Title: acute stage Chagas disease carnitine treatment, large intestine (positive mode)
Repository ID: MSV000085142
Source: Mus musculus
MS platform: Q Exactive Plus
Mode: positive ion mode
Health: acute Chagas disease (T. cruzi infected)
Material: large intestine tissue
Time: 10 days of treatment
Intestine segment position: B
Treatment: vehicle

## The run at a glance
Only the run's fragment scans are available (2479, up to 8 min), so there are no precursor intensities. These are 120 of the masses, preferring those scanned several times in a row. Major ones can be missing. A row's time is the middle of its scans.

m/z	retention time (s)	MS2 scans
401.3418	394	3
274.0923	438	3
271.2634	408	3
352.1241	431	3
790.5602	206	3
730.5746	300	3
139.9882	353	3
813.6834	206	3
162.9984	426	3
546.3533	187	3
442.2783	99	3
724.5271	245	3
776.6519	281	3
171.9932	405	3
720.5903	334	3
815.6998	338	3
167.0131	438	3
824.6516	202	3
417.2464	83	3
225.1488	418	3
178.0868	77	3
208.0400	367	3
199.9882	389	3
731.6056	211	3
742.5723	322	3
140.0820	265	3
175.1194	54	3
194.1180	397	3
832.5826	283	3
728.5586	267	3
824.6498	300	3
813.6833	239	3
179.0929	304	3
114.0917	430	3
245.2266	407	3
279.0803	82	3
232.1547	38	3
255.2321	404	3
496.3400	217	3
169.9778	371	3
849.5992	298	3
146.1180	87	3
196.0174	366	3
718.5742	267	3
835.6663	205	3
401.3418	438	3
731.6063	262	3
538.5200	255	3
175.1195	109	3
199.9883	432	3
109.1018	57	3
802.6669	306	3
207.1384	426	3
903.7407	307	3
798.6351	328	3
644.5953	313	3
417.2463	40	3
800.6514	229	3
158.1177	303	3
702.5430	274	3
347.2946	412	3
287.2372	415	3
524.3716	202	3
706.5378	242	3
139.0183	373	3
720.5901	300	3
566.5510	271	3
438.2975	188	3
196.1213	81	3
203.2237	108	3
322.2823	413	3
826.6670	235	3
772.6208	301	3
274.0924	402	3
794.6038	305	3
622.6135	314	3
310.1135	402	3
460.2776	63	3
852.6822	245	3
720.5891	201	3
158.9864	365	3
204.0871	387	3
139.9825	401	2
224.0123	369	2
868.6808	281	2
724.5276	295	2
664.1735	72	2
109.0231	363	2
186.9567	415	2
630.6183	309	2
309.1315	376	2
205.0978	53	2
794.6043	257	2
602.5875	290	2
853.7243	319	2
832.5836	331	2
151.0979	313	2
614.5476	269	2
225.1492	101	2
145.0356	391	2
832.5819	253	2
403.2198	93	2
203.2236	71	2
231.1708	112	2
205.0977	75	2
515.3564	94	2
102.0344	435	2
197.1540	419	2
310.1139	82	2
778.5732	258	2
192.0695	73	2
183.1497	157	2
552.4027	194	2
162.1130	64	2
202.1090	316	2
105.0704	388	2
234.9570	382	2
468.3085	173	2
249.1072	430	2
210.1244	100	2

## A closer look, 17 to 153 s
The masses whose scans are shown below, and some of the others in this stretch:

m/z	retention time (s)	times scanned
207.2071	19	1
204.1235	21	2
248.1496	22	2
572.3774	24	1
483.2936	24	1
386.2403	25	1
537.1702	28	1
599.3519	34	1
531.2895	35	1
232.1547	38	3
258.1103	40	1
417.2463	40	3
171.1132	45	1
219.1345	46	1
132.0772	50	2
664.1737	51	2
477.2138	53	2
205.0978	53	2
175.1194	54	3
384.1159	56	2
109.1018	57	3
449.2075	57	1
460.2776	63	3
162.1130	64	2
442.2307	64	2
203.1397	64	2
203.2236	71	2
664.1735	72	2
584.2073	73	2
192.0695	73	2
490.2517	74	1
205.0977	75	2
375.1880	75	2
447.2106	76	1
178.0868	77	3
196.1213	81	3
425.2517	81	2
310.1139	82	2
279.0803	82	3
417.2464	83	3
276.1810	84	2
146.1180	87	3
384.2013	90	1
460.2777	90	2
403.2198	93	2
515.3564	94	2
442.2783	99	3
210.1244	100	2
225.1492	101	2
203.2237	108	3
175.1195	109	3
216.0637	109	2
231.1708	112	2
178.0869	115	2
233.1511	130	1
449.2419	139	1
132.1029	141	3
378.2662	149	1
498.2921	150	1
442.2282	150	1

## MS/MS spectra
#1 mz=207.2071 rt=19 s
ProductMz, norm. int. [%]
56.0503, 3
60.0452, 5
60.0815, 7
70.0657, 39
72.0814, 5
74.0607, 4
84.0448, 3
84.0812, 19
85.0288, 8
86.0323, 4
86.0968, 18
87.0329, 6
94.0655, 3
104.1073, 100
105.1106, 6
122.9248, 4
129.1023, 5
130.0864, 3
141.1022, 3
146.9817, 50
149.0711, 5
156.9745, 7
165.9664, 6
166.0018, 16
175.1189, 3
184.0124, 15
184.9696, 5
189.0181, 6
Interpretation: Best ion formula, uncertain: C10H27N2O2+. This spectrum alone may not be enough to confirm it.
Peak assignments: 60.0452: C2H6NO+; 60.0815: C3H10N+; 70.0657: C4H8N+; 72.0814: C4H10N+; 74.0607: C3H8NO+; 84.0812: C5H10N+; 86.0968: C5H12N+; 104.1073: C5H14NO+

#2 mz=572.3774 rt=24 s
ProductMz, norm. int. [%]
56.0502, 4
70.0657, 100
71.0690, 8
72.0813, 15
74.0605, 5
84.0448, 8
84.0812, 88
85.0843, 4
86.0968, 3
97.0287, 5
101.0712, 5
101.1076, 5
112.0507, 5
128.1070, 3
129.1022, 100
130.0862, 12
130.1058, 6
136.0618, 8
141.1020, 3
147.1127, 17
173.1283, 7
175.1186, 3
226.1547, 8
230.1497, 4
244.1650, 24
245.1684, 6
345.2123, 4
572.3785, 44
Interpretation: Likely formula C26H49N7O7 ([M+H]+, ion C26H50N7O7+).
Peak assignments: 70.0657: C4H8N+; 72.0813: C4H10N+; 74.0605: C3H8NO+; 84.0448: C4H6NO+; 84.0812: C5H10N+; 97.0287: C5H5O2+; 101.0712: C4H9N2O+; 101.1076: C5H13N2+; 112.0507: C4H6N3O+; 129.1022: C6H13N2O+; 130.0862: C6H12NO2+; 136.0618: C5H6N5+; 147.1127: C6H15N2O2+; 173.1283: C8H17N2O2+; 226.1547: C11H20N3O2+; 572.3785: precursor
Chance of each structure for C26H49N7O7 [M+H]+: CC(C)C(N)C(=O)NC(C(=O)NC(CCCCN)C(=O)N1CCCC1C(=O)NC(CCCCN)C(=O)O)C(C)O (in silico): 13%; not listed: 87%

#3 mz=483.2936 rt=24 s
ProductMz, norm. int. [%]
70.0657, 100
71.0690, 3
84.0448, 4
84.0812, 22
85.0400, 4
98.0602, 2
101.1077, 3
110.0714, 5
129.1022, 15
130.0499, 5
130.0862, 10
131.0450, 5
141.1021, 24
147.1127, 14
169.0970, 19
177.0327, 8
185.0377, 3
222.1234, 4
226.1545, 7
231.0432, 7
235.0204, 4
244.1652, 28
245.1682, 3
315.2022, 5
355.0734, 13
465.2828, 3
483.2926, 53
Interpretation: Likely formula C22H38N6O6 ([M+H]+, ion C22H39N6O6+). Likely class: Polypeptides.
Peak assignments: 70.0657: C4H8N+; 84.0448: C4H6NO+; 84.0812: C5H10N+; 85.0400: C3H5N2O+; 110.0714: C5H8N3+; 129.1022: C6H13N2O+; 130.0499: C5H8NO3+; 130.0862: C6H12NO2+; 131.0450: C4H7N2O3+; 141.1021: C7H13N2O+; 147.1127: C6H15N2O2+; 169.0970: C8H13N2O2+; 244.1652: C11H22N3O3+; 315.2022: C14H27N4O4+; 483.2926: precursor
Chance of each structure for C22H38N6O6 [M+H]+: CC(N)C(=O)N1CCCC1C(=O)NC(C)C(=O)N1CCCC1C(=O)NC(CCCCN)C(=O)O (in silico): 22%; not listed: 78%

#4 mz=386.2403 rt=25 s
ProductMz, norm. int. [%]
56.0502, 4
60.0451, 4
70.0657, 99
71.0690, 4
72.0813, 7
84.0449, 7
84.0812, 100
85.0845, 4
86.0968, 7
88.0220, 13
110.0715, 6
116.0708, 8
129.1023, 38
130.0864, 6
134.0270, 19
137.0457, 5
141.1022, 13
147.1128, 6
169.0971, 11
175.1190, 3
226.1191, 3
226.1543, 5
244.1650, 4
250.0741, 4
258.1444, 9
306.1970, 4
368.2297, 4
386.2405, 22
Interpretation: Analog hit: alanylprolyllysine | CC(N)C(=O)N1CCCC1C(=O)NC(CCCCN)C(=O)O | [M+H]+ | delta +71.0371 | +C3H5NO. (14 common, 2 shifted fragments) Formula C17H31N5O5, [M+H]+. The scaffold is a hypothesis.
Peak assignments: 70.0657: C4H8N+; 84.0812: C5H10N+; 116.0708: C5H10NO2+; 129.1023: C6H13N2O+; 130.0864: C6H12NO2+; 141.1022: C7H13N2O+; 147.1128: C6H15N2O2+; 169.0971: C8H13N2O2+; 226.1543: C11H20N3O2+; 244.1650: C11H22N3O3+; 258.1444: C11H20N3O4+; 368.2297: C17H30N5O4+ loss of H2O; 386.2405: precursor

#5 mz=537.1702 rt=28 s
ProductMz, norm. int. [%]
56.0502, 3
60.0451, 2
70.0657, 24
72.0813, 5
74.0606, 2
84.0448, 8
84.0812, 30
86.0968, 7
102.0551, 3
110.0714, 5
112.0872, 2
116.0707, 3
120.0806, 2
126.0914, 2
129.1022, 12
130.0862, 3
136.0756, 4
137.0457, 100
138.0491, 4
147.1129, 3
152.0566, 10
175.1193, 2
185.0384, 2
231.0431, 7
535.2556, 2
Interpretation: Ion formula C20H25N8O10+; adduct and structure open. Likely class: Purine nucleosides.
Peak assignments: 70.0657: C4H8N+; 72.0813: C4H10N+; 84.0448: C4H6NO+; 84.0812: C5H10N+; 86.0968: C5H12N+; 110.0714: C5H8N3+; 129.1022: C6H13N2O+

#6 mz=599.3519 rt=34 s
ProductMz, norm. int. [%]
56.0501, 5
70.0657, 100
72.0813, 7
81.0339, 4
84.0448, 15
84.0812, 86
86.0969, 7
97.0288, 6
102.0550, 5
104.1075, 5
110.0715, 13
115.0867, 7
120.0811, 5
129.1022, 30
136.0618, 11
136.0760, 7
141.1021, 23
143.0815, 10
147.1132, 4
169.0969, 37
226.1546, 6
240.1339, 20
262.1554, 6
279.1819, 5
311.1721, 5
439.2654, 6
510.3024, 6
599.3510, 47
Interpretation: Best ion formula, uncertain: C26H47N8O8+.
Peak assignments: 56.0501: C3H6N+; 70.0657: C4H8N+; 72.0813: C4H10N+; 81.0339: C5H5O+; 84.0448: C4H6NO+; 84.0812: C5H10N+; 86.0969: C5H12N+; 97.0288: C5H5O2+; 102.0550: C4H8NO2+; 104.1075: C5H14NO+; 110.0715: C5H8N3+; 115.0867: C5H11N2O+; 120.0811: C8H10N+; 129.1022: C6H13N2O+; 136.0618: C5H6N5+; 136.0760: C8H10NO+; 141.1021: C7H13N2O+; 143.0815: C6H11N2O2+; 147.1132: C6H15N2O2+; 169.0969: C8H13N2O2+; 226.1546: C11H20N3O2+; 240.1339: C11H18N3O3+; 262.1554: C14H20N3O2+; 510.3024: C23H40N7O6+ loss of C3H7NO2; 599.3510: precursor
Chance of each structure for C26H46N8O8 [M+H]+: CC(N)C(=O)NC(C)C(=O)NC(C)C(=O)N1CCCC1C(=O)NC(C)C(=O)NC(CCCCN)C(=O)NC(C)C(=O)O: 16%; not listed: 84%

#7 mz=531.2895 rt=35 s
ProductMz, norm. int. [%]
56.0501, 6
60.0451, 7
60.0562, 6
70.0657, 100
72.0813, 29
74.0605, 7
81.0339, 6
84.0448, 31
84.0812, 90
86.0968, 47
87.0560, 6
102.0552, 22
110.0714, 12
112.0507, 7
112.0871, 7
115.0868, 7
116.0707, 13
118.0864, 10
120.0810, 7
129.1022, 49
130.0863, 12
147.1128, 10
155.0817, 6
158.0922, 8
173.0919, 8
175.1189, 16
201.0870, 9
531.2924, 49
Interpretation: Ion formula C21H39N8O8+; adduct and structure open.
Peak assignments: 56.0501: C3H6N+; 60.0451: C2H6NO+; 70.0657: C4H8N+; 72.0813: C4H10N+; 74.0605: C3H8NO+; 81.0339: C5H5O+; 84.0448: C4H6NO+; 84.0812: C5H10N+; 86.0968: C5H12N+; 87.0560: C3H7N2O+; 102.0552: C4H8NO2+; 110.0714: C5H8N3+; 112.0507: C4H6N3O+; 112.0871: C5H10N3+; 115.0868: C5H11N2O+; 116.0707: C5H10NO2+; 118.0864: C5H12NO2+; 120.0810: C8H10N+; 129.1022: C6H13N2O+; 130.0863: C6H12NO2+; 147.1128: C6H15N2O2+; 155.0817: C7H11N2O2+; 158.0922: C6H12N3O2+; 173.0919: C7H13N2O3+; 175.1189: C6H15N4O2+; 201.0870: C8H13N2O4+; 531.2924: precursor

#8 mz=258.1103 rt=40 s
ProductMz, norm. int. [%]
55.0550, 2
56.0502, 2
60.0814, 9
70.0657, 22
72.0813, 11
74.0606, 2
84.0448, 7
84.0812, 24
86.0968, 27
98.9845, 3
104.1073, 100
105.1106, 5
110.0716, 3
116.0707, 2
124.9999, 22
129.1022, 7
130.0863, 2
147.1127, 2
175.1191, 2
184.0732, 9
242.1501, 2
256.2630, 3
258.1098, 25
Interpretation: Ion C10H21KNO4+; neutral C10H21NO4, RDBE 1; structure open.
Peak assignments: 60.0814: C3H10N+; 70.0657: C4H8N+; 72.0813: C4H10N+; 84.0448: C4H6NO+; 84.0812: C5H10N+; 86.0968: C5H12N+; 104.1073: C5H14NO+; 124.9999: C4H6KO2+; 258.1098: precursor

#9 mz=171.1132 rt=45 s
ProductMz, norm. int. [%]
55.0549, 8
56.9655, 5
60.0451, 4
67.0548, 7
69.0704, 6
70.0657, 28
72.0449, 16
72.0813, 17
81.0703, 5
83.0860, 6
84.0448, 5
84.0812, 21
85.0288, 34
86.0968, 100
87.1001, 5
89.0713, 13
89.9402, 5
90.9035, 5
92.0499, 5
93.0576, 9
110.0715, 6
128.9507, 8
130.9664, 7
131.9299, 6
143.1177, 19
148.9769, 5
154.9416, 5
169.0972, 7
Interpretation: Ion formula C8H15N2O2+; adduct and structure open.
Peak assignments: 55.0549: C4H7+; 60.0451: C2H6NO+; 67.0548: C5H7+; 69.0704: C5H9+; 70.0657: C4H8N+; 72.0449: C3H6NO+ loss of C5H9NO; 72.0813: C4H10N+ loss of C4H5NO2; 81.0703: C6H9+ loss of C2H6N2O2; 83.0860: C6H11+ loss of C2H4N2O2; 84.0448: C4H6NO+ loss of C4H9NO; 84.0812: C5H10N+ loss of C3H5NO2; 85.0288: C4H5O2+ loss of C4H10N2; 86.0968: C5H12N+ loss of C3H3NO2; 89.0713: C3H9N2O+ loss of C5H6O; 92.0499: C6H6N+; 143.1177: C7H15N2O+ loss of CO
Chance of each structure: Gly-Ile, CCC(C)C(NC(=O)CN)C(=O)O as [M+H-H2O]+: 12%; 3-(2-methylpropyl)piperazine-2,5-dione, CC(C)CC1NC(=O)CNC1=O as [M+H]+: 8%; 2-methyl-5-propan-2-yl-2,5-dihydropyrazine-3,6-diol, CC1N=C(O)C(C(C)C)N=C1O as [M+H]+: 4%; CCC(C)C1NC(=O)CNC1=O as [M+H]+: 4%; not listed: 72%

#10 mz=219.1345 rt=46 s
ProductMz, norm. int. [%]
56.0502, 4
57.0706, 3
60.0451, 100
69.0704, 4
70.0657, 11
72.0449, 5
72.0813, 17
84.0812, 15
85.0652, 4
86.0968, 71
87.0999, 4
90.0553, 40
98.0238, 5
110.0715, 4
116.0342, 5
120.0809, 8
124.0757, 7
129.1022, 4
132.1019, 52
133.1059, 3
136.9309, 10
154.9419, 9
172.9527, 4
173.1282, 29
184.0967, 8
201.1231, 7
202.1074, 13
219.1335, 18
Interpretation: Tentative: Serylleucine (C9H18N2O4, [M+H]+), CC(C)CC(NC(=O)C(N)CO)C(=O)O, or a close isomer. Could also be Ser-Ile (CCC(C)C(NC(=O)C(N)CO)C(=O)O).
Peak assignments: 60.0451: C2H6NO+; 70.0657: C4H8N+; 72.0813: C4H10N+; 86.0968: C5H12N+; 90.0553: C3H8NO2+; 132.1019: C6H14NO2+ loss of C3H5NO2; 173.1282: C8H17N2O2+ loss of CH2O2; 184.0967: C9H14NO3+ loss of H2O + NH3; 201.1231: C9H17N2O3+ loss of H2O; 202.1074: C9H16NO4+ loss of NH3; 219.1335: precursor

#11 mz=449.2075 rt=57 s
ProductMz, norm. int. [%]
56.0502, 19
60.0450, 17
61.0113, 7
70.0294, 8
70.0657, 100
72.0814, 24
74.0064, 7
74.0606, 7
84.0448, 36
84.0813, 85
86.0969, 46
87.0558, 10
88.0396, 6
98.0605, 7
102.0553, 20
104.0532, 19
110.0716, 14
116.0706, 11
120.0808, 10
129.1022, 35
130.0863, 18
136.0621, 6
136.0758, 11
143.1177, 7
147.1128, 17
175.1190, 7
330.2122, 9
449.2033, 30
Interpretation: Likely formula C18H32N4O7S ([M+H]+, ion C18H33N4O7S+).
Peak assignments: 56.0502: C3H6N+; 60.0450: C2H6NO+; 61.0113: C2H5S+; 70.0294: C3H4NO+; 70.0657: C4H8N+; 72.0814: C4H10N+; 74.0064: C2H4NS+; 74.0606: C3H8NO+; 84.0448: C4H6NO+; 84.0813: C5H10N+; 86.0969: C5H12N+; 87.0558: C3H7N2O+; 88.0396: C3H6NO2+; 98.0605: C5H8NO+; 102.0553: C4H8NO2+; 104.0532: C4H10NS+; 110.0716: C5H8N3+; 116.0706: C5H10NO2+; 120.0808: C8H10N+; 129.1022: C6H13N2O+; 130.0863: C6H12NO2+; 136.0758: C8H10NO+; 143.1177: C7H15N2O+; 147.1128: C6H15N2O2+; 175.1190: C6H15N4O2+; 330.2122: C17H32NO3S+; 449.2033: precursor
Chance of each structure for C18H32N4O7S [M+H]+: CSCCC(NC(C)=O)C(=O)NC(CCC(=O)O)C(=O)NC(CCCCN)C(=O)O (in silico): 21%; not listed: 79%

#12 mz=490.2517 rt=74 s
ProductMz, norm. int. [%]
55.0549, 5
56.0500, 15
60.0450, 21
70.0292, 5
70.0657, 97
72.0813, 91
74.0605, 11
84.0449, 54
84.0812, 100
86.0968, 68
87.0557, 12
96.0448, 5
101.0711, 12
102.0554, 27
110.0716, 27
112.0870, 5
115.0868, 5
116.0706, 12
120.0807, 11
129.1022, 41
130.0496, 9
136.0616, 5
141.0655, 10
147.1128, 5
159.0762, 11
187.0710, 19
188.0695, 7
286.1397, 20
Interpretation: Likely formula C20H35N5O9 ([M+H]+, ion C20H36N5O9+).
Peak assignments: 55.0549: C4H7+; 56.0500: C3H6N+; 60.0450: C2H6NO+; 70.0292: C3H4NO+; 70.0657: C4H8N+; 72.0813: C4H10N+; 74.0605: C3H8NO+; 84.0449: C4H6NO+; 84.0812: C5H10N+; 86.0968: C5H12N+; 87.0557: C3H7N2O+; 96.0448: C5H6NO+; 101.0711: C4H9N2O+; 102.0554: C4H8NO2+; 110.0716: C5H8N3+; 112.0870: C5H10N3+; 115.0868: C5H11N2O+; 116.0706: C5H10NO2+; 120.0807: C8H10N+; 129.1022: C6H13N2O+; 130.0496: C5H8NO3+; 141.0655: C6H9N2O2+; 147.1128: C6H15N2O2+; 159.0762: C6H11N2O3+; 187.0710: C7H11N2O4+; 286.1397: C12H20N3O5+

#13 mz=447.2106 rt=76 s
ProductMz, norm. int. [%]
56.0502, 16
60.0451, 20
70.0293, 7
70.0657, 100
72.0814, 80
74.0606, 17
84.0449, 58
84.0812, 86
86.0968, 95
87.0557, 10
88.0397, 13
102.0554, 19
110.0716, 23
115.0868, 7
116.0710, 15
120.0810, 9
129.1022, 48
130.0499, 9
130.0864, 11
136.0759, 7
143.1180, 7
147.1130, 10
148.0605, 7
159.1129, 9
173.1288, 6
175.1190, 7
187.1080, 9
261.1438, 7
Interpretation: Best ion formula, uncertain: C18H31N4O9+.
Peak assignments: 56.0502: C3H6N+; 60.0451: C2H6NO+; 70.0293: C3H4NO+; 70.0657: C4H8N+; 72.0814: C4H10N+; 74.0606: C3H8NO+; 84.0449: C4H6NO+; 84.0812: C5H10N+; 86.0968: C5H12N+; 87.0557: C3H7N2O+; 88.0397: C3H6NO2+; 102.0554: C4H8NO2+; 110.0716: C5H8N3+; 115.0868: C5H11N2O+; 116.0710: C5H10NO2+; 120.0810: C8H10N+; 129.1022: C6H13N2O+; 130.0499: C5H8NO3+; 130.0864: C6H12NO2+; 136.0759: C8H10NO+; 143.1180: C7H15N2O+; 147.1130: C6H15N2O2+; 148.0605: C5H10NO4+; 159.1129: C7H15N2O2+; 173.1288: C8H17N2O2+; 175.1190: C6H15N4O2+; 187.1080: C8H15N2O3+; 261.1438: C11H21N2O5+

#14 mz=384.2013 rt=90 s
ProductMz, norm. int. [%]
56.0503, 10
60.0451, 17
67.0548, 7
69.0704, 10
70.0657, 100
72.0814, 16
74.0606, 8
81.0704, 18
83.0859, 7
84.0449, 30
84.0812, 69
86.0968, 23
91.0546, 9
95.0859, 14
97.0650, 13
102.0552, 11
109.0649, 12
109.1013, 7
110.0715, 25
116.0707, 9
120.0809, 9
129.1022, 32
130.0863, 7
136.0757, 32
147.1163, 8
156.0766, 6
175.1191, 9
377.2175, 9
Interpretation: By mass alone: 156.0766 C6H10N3O2+, 147.1163 C11H15+, 120.0809 C8H10N+, 116.0707 C5H10NO2+, 110.0715 C5H8N3+, 109.1013 C8H13+, 102.0552 C4H8NO2+, 95.0859 C7H11+, 91.0546 C7H7+, 86.0968 C5H12N+, 84.0812 C5H10N+, 84.0449 C4H6NO+, 83.0859 C6H11+, 81.0704 C6H9+, 74.0606 C3H8NO+, 72.0814 C4H10N+, 70.0657 C4H8N+, 69.0704 C5H9+, 67.0548 C5H7+, 60.0451 C2H6NO+, 56.0503 C3H6N+. Often a marker: 110.0715 (histidine immonium), 86.0968 (leucine or isoleucine immonium), 84.0812 (lysine or pipecolate immonium); isomers are possible. No confident formula. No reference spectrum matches.

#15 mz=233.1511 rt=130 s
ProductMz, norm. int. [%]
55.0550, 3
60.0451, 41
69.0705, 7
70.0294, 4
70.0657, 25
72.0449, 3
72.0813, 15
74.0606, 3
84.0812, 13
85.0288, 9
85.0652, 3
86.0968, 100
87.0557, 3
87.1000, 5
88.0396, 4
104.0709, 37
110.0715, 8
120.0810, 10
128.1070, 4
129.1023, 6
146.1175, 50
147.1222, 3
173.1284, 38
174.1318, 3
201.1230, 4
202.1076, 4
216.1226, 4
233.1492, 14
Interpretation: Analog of Ser-Ile (CCC(C)C(NC(=O)C(N)CO)C(=O)O); mass difference +14.0157, +CH2. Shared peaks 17, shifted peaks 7. Ion C10H21N2O4+, neutral C10H20N2O4. Treat the relationship as a lead only.
Peak assignments: 55.0550: C4H7+; 60.0451: C2H6NO+; 69.0705: C5H9+; 70.0657: C4H8N+; 72.0813: C4H10N+; 74.0606: C3H8NO+; 84.0812: C5H10N+; 86.0968: C5H12N+; 87.0557: C3H7N2O+; 88.0396: C3H6NO2+; 128.1070: C7H14NO+; 146.1175: C7H16NO2+ loss of C3H5NO2; 173.1284: C8H17N2O2+ loss of C2H4O2; 201.1230: C9H17N2O3+ loss of CH4O; 202.1076: C9H16NO4+ loss of CH5N; 216.1226: C10H18NO4+ loss of NH3; 233.1492: precursor

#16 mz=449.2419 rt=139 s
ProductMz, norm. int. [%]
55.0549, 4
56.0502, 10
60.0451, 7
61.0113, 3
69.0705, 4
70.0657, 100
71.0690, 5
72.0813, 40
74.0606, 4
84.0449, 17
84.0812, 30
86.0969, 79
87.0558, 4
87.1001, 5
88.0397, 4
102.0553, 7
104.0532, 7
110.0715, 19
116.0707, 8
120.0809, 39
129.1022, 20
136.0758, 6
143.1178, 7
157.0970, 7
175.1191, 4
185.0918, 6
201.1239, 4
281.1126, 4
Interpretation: Likely formula C22H32N4O6 ([M+H]+, ion C22H33N4O6+).
Peak assignments: 55.0549: C4H7+; 56.0502: C3H6N+; 60.0451: C2H6NO+; 69.0705: C5H9+; 70.0657: C4H8N+; 72.0813: C4H10N+; 84.0449: C4H6NO+; 84.0812: C5H10N+; 86.0969: C5H12N+; 88.0397: C3H6NO2+; 102.0553: C4H8NO2+; 110.0715: C5H8N3+; 116.0707: C5H10NO2+; 120.0809: C8H10N+; 129.1022: C6H13N2O+; 136.0758: C8H10NO+; 143.1178: C7H15N2O+; 157.0970: C7H13N2O2+; 185.0918: C8H13N2O3+

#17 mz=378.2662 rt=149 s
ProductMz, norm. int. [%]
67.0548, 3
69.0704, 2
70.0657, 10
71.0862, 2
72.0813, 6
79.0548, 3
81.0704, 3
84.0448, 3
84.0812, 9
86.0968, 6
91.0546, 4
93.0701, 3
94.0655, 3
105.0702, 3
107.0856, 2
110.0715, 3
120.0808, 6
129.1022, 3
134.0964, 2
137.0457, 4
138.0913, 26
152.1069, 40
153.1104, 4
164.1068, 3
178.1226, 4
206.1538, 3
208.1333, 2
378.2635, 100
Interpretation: Formula candidates: C22H36NO4+ 0.75. Under C22H36NO4+: assigned ions: 208.1333 C12H18NO2+, 206.1538 C13H20NO+, 178.1226 C11H16NO+, 164.1068 C10H14NO+, 152.1069 C9H14NO+, 138.0913 C8H12NO+, 134.0964 C9H12N+, 120.0808 C8H10N+, 107.0856 C8H11+, 105.0702 C8H9+, 94.0655 C6H8N+, 93.0701 C7H9+, 91.0546 C7H7+, 86.0968 C5H12N+, 84.0812 C5H10N+, 84.0448 C4H6NO+, 81.0704 C6H9+, 79.0548 C6H7+, 72.0813 C4H10N+, 71.0862 C5H11+, 70.0657 C4H8N+, 69.0704 C5H9+, 67.0548 C5H7+. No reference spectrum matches.

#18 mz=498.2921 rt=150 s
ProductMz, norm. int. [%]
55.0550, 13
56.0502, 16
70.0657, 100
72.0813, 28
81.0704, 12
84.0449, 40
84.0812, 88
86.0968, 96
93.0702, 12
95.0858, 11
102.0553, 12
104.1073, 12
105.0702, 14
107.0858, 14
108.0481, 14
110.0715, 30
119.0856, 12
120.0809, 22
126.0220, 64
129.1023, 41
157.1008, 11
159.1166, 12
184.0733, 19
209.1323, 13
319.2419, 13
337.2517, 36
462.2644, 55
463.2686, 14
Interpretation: Best ion formula, uncertain: C23H48NO6S2+. Possibly formed in the source.
Peak assignments: 55.0550: C4H7+; 56.0502: C3H6N+; 70.0657: C4H8N+; 72.0813: C4H10N+; 81.0704: C6H9+; 84.0449: C4H6NO+; 84.0812: C5H10N+; 86.0968: C5H12N+; 93.0702: C7H9+; 95.0858: C7H11+; 102.0553: C4H8NO2+; 104.1073: C5H14NO+; 105.0702: C8H9+; 107.0858: C8H11+; 108.0481: C3H10NOS+; 119.0856: C9H11+; 120.0809: C8H10N+; 126.0220: C2H8NO3S+; 157.1008: C12H13+; 159.1166: C12H15+; 209.1323: C16H17+

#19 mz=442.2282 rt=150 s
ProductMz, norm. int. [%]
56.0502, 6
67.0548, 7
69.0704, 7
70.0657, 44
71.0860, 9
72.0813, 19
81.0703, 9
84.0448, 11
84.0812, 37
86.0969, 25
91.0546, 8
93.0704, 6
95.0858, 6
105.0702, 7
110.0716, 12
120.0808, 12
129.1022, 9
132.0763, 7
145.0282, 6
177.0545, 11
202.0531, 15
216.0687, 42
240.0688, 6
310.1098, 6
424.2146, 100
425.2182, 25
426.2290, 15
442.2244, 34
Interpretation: By mass alone: 120.0808 C8H10N+, 105.0702 C8H9+, 95.0858 C7H11+, 93.0704 C7H9+, 91.0546 C7H7+, 86.0969 C5H12N+, 84.0812 C5H10N+, 84.0448 C4H6NO+, 81.0703 C6H9+, 72.0813 C4H10N+, 71.0860 C5H11+, 70.0657 C4H8N+, 69.0704 C5H9+, 67.0548 C5H7+, 56.0502 C3H6N+. Often a marker: 84.0812 (lysine or pipecolate immonium), 70.0657 (proline immonium); isomers are possible. No confident formula. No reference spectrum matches.

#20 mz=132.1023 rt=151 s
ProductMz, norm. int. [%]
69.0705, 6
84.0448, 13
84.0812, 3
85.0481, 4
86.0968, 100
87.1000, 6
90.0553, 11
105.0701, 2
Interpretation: [M+H]+ of C6H13NO2; a weak lead is Leucine, CC(C)CC(N)C(=O)O or something close to it. Likely class: Carboxylic acids and derivatives.
Peak assignments: 69.0705: C5H9+ loss of CH5NO2; 84.0448: C4H6NO+; 86.0968: C5H12N+ loss of CH2O2; 90.0553: C3H8NO2+ loss of C3H6

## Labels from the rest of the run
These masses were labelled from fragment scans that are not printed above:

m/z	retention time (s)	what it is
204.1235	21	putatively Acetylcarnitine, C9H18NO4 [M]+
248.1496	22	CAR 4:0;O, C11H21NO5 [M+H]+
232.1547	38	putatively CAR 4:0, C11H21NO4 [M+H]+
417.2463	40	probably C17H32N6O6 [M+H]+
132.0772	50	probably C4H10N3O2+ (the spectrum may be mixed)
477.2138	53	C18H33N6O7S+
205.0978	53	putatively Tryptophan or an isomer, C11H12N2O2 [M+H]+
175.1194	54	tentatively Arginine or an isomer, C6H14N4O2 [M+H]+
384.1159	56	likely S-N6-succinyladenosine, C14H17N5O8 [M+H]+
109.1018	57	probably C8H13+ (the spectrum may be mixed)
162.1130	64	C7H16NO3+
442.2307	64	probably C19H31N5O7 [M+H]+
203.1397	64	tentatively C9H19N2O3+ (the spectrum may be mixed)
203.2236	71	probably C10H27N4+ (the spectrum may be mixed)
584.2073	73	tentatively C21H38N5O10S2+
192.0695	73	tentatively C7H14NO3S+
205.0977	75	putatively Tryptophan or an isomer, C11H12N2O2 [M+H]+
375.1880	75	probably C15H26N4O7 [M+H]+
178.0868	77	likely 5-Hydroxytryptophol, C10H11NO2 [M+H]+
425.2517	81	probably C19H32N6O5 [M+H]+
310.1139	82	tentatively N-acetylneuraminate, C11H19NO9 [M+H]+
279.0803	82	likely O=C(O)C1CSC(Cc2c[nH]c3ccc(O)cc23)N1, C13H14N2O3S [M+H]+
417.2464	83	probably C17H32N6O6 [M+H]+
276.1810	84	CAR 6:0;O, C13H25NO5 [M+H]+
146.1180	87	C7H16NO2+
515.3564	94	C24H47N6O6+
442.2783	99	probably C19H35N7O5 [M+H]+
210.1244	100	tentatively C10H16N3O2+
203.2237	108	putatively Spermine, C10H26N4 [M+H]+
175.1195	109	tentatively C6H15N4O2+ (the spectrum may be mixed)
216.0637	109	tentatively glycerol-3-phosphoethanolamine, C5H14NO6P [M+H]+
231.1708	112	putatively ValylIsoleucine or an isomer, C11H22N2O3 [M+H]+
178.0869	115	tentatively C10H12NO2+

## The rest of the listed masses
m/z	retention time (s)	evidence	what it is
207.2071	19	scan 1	tentatively C10H27N2O2+
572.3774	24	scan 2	probably C26H49N7O7 [M+H]+
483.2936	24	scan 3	probably C22H38N6O6 [M+H]+
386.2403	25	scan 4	probably C17H31N5O5 [M+H]+
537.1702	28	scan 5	C20H25N8O10+
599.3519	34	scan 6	tentatively C26H47N8O8+
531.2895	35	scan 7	C21H39N8O8+
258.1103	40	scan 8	C10H21KNO4+
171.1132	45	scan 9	C8H15N2O2+
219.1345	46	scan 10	tentatively Serylleucine or an isomer, C9H18N2O4 [M+H]+
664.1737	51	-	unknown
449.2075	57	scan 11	probably C18H32N4O7S [M+H]+
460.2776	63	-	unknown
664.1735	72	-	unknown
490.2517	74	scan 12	probably C20H35N5O9 [M+H]+
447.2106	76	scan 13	tentatively C18H31N4O9+
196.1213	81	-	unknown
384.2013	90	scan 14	unknown
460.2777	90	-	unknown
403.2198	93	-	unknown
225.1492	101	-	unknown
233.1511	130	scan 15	C10H21N2O4+
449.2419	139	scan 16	probably C22H32N4O6 [M+H]+
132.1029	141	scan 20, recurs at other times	tentatively Leucine or an isomer, C6H13NO2 [M+H]+ (perhaps background, or a peak's tail)
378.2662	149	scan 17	unknown
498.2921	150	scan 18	tentatively C23H48NO6S2+
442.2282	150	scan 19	unknown